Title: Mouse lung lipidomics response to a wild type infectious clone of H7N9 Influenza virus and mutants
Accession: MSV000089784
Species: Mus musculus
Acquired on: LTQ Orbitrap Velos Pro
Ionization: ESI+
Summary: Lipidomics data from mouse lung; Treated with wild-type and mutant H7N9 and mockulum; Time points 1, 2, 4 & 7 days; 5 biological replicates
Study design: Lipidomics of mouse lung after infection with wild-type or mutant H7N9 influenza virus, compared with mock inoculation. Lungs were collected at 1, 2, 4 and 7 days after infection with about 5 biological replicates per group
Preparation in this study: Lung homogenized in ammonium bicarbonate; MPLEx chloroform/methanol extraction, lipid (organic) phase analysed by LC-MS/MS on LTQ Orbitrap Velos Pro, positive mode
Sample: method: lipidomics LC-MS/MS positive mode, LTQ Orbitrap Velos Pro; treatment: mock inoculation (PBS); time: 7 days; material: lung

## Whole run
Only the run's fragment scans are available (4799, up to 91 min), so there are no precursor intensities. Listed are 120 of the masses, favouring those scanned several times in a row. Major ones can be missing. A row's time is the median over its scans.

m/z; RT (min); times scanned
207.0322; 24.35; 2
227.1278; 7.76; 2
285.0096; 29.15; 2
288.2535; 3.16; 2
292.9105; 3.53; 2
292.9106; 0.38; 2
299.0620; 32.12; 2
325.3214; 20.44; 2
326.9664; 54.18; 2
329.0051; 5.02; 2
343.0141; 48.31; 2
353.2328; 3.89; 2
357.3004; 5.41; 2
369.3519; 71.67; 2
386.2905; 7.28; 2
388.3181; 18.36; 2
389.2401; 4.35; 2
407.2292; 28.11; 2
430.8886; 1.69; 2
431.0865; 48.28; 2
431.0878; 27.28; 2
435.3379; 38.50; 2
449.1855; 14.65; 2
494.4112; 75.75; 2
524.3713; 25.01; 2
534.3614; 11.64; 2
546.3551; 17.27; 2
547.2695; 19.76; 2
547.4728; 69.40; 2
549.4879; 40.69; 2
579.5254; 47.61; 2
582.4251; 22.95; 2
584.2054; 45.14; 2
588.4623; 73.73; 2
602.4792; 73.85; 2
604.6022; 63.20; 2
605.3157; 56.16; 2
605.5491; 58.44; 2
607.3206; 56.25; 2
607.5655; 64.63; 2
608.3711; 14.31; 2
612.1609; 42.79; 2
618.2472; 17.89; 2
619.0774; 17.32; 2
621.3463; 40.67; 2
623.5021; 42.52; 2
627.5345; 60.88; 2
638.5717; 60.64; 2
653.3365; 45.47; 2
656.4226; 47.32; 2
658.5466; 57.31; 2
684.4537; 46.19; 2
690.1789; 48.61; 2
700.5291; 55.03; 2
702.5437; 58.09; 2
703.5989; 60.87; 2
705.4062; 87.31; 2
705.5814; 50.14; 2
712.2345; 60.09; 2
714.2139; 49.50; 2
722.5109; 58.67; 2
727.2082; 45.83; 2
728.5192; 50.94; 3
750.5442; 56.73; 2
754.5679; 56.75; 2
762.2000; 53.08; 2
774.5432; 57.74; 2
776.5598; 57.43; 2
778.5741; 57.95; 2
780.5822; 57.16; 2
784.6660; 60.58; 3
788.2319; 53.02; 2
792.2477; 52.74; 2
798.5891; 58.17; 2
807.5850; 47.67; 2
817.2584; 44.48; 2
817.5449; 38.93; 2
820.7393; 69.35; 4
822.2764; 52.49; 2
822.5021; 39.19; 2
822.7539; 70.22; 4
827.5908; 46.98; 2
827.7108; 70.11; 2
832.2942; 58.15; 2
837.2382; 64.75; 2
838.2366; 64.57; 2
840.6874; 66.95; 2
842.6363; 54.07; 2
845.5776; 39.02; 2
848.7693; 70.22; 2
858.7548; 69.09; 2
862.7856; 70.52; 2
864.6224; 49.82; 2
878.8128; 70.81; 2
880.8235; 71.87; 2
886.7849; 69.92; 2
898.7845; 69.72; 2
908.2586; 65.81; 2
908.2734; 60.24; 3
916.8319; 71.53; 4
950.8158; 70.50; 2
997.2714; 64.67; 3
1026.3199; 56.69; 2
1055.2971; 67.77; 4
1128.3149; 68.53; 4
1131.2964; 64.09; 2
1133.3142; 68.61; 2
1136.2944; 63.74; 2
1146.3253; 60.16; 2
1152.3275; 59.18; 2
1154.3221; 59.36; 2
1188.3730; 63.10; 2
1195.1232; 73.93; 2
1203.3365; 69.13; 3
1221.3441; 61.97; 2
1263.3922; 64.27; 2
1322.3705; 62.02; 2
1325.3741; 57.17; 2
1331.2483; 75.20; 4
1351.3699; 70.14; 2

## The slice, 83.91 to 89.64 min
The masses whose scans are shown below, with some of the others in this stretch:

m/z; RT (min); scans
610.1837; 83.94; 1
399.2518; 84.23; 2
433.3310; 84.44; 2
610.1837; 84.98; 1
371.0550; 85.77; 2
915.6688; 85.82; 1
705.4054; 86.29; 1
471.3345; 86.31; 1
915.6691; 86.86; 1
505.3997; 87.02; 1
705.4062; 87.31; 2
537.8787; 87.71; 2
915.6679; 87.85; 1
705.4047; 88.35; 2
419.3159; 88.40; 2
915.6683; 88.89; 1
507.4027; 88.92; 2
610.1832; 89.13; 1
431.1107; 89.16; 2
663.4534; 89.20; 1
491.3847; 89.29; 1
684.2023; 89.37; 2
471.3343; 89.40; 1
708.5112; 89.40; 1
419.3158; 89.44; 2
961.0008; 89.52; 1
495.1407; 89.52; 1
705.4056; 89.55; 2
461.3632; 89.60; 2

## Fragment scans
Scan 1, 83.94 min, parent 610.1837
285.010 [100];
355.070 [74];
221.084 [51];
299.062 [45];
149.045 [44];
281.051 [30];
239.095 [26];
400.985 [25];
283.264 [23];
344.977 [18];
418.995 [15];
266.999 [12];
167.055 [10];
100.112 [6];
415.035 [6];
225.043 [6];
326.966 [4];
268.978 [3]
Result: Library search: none. No formula scored well. Small ions: 149.045 C5H9O5+, 100.112 C6H14N+.

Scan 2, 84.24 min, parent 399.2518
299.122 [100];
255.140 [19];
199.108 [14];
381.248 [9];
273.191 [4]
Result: Composition C18H40O7P+; not identified further. This scan alone may not settle the call. Much of the strong signal is not assigned to this ion.

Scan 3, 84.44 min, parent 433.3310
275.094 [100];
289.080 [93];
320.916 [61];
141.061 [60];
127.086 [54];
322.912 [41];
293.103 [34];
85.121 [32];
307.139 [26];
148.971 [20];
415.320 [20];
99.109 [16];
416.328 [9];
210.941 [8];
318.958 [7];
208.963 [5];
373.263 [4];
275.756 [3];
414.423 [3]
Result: Ion formula probably C27H45O4+. Much of the strong signal is not assigned to this ion.

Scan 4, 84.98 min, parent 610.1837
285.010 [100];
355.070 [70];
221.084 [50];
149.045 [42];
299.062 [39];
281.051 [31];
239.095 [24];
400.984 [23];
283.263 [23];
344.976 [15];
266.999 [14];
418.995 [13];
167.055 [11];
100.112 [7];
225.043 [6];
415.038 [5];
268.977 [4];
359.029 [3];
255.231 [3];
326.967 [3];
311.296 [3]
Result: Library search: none. No formula scored well. Small ions: 149.045 C5H9O5+, 100.112 C6H14N+.

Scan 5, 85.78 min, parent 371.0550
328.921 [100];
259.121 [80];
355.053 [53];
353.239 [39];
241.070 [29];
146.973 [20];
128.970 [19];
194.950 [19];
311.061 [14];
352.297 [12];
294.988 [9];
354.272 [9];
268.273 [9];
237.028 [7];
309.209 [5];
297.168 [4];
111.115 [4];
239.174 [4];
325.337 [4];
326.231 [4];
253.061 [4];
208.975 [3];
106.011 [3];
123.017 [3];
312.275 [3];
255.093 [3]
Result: Likely metal adduct ion. This scan alone may not settle the call.

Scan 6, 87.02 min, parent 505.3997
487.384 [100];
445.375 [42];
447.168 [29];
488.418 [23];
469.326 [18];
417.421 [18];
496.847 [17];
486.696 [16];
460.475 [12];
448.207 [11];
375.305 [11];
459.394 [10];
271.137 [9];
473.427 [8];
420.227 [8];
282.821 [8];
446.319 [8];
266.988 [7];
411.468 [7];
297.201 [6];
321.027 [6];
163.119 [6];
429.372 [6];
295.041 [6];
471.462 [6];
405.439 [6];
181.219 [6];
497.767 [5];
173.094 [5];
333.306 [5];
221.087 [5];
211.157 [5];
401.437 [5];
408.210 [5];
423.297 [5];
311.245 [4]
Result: Ion formula probably C30H53N2O4+.

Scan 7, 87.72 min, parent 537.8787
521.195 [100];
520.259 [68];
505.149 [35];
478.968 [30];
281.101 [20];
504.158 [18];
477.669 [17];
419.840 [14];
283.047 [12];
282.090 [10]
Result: Likely inorganic or metal-containing ion. This scan alone may not settle the call.

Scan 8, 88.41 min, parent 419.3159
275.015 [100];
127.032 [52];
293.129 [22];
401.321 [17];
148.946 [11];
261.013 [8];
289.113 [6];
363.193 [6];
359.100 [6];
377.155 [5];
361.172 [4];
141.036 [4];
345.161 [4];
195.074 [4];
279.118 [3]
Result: Composition C26H43O4+; not identified further. This scan alone may not settle the call. Much of the strong signal is not assigned to this ion.

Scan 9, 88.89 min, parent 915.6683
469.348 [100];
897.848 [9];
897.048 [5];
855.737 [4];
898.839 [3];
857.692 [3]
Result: Ion formula probably C56H92NaO8+.
Peaks:
469.348 = C34H45O+

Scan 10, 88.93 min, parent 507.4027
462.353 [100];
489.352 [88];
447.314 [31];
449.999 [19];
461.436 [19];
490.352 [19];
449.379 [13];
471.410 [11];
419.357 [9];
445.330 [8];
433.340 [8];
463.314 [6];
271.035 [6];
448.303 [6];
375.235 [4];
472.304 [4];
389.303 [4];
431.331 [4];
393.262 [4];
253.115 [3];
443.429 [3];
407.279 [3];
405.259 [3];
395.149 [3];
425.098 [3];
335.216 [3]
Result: Ion formula probably C31H55O5+. This scan alone may not settle the call. Much of the strong signal is not assigned to this ion.

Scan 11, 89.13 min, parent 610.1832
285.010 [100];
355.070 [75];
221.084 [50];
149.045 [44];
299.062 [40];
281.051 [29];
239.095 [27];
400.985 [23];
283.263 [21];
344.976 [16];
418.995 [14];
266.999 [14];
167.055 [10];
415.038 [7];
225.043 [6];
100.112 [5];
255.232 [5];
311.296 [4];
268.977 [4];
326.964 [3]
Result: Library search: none. No formula scored well. Small ions: 149.045 C5H9O5+, 100.112 C6H14N+.

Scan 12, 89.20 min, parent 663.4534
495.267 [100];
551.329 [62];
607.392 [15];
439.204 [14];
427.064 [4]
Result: Likely Tris(2,4-di-tert-butylphenyl)phosphate, CC(C)(C)c1ccc(OP(=O)(Oc2ccc(C(C)(C)C)cc2C(C)(C)C)Oc2ccc(C(C)(C)C)cc2C(C)(C)C)c(C(C)(C)C)c1 (C42H63O4P, [M+H]+).
Candidates for C42H63O4P [M+H]+, with the chance of each:
0.80 Tris(2,4-di-tert-butylphenyl)phosphate, CC(C)(C)c1ccc(OP(=O)(Oc2ccc(C(C)(C)C)cc2C(C)(C)C)Oc2ccc(C(C)(C)C)cc2C(C)(C)C)c(C(C)(C)C)c1
0.04 tris(3,5-ditert-butylphenyl) phosphate, CC(C)(C)c1cc(OP(=O)(Oc2cc(C(C)(C)C)cc(C(C)(C)C)c2)Oc2cc(C(C)(C)C)cc(C(C)(C)C)c2)cc(C(C)(C)C)c1
0.16 other
Peaks:
607.392 = C38H56O4P+ (loss of C4H8)
551.329 = C34H48O4P+ (loss of C8H16)
495.267 = C30H40O4P+ (loss of C12H24)
439.204 = C26H32O4P+

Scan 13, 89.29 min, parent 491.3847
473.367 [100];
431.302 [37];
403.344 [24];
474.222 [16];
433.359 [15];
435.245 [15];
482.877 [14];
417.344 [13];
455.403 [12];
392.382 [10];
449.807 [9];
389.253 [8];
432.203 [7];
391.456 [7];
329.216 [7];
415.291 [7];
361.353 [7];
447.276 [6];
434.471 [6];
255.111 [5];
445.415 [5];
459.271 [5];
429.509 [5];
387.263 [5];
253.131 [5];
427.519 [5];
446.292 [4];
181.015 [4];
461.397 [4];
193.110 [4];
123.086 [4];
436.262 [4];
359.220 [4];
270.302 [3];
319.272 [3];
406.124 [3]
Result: Ion formula probably C29H51N2O4+.

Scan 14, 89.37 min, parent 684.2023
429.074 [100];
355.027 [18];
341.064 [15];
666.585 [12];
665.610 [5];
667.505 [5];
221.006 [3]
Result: Likely siloxane background ion. This scan alone may not settle the call.

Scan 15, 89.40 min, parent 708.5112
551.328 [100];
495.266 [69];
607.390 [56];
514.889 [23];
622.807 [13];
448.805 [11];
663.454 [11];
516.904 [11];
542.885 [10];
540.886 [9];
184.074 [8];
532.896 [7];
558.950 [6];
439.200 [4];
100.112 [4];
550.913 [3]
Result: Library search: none. Tentative formulas, best first: C44H71NO4P+, score 0.13. Losses from the precursor: C2H7N to 663.454.

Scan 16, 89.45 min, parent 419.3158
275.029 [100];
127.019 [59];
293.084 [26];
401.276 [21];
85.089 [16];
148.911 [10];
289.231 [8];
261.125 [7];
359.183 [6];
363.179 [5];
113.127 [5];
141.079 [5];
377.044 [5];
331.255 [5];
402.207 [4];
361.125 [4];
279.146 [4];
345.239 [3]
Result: Composition C26H43O4+; not identified further. This scan alone may not settle the call. Much of the strong signal is not assigned to this ion.

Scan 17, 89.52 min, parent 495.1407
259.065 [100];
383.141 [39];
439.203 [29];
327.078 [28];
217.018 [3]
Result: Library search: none. Tentative formulas, best first: C20H28N2NaO9S+, score 0.36.

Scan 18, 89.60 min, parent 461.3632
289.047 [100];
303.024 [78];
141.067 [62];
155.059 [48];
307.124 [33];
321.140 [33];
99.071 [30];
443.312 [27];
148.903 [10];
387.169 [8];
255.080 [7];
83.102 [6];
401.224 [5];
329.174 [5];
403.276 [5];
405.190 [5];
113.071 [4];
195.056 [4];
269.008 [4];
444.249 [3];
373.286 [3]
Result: Ion formula probably C29H49O4+. This scan alone may not settle the call. Much of the strong signal is not assigned to this ion.

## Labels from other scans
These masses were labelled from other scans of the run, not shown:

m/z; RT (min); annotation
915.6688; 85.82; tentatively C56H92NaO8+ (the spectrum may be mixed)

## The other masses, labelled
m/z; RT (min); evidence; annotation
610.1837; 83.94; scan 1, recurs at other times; unknown (perhaps background, or a peak's tail)
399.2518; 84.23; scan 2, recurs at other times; probably C18H40O7P+ (the spectrum may be mixed) (perhaps background, or a peak's tail)
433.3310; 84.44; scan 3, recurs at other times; tentatively C27H45O4+ (the spectrum may be mixed) (perhaps background, or a peak's tail)
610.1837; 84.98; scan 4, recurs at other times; unknown (perhaps background, or a peak's tail)
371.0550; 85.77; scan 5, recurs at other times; probably a metal adduct ion (perhaps background, or a peak's tail)
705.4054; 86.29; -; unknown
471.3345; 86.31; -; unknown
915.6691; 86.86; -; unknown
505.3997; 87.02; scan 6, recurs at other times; tentatively C30H53N2O4+ (perhaps background, or a peak's tail)
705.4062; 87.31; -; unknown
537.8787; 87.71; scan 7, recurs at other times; probably an inorganic or metal-containing ion (perhaps background, or a peak's tail)
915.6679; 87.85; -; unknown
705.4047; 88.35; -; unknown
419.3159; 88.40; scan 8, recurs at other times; probably C26H43O4+ (the spectrum may be mixed) (perhaps background, or a peak's tail)
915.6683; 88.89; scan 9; tentatively C56H92NaO8+
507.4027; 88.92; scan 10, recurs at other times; tentatively C31H55O5+ (the spectrum may be mixed) (perhaps background, or a peak's tail)
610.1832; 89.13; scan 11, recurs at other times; unknown (perhaps background, or a peak's tail)
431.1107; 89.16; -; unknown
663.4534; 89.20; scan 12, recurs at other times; likely Tris(2,4-di-tert-butylphenyl)phosphate, C42H63O4P [M+H]+, usually a lab contaminant (perhaps background, or a peak's tail)
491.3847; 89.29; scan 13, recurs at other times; tentatively C29H51N2O4+ (perhaps background, or a peak's tail)
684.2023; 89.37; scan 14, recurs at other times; probably a siloxane background ion (perhaps background, or a peak's tail)
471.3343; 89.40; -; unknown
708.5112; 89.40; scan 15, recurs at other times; unknown (perhaps background, or a peak's tail)
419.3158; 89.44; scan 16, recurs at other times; probably C26H43O4+ (the spectrum may be mixed) (perhaps background, or a peak's tail)
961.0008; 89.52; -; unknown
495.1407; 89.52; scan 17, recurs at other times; unknown (perhaps background, or a peak's tail)
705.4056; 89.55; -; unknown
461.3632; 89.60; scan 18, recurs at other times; tentatively C29H49O4+ (the spectrum may be mixed) (perhaps background, or a peak's tail)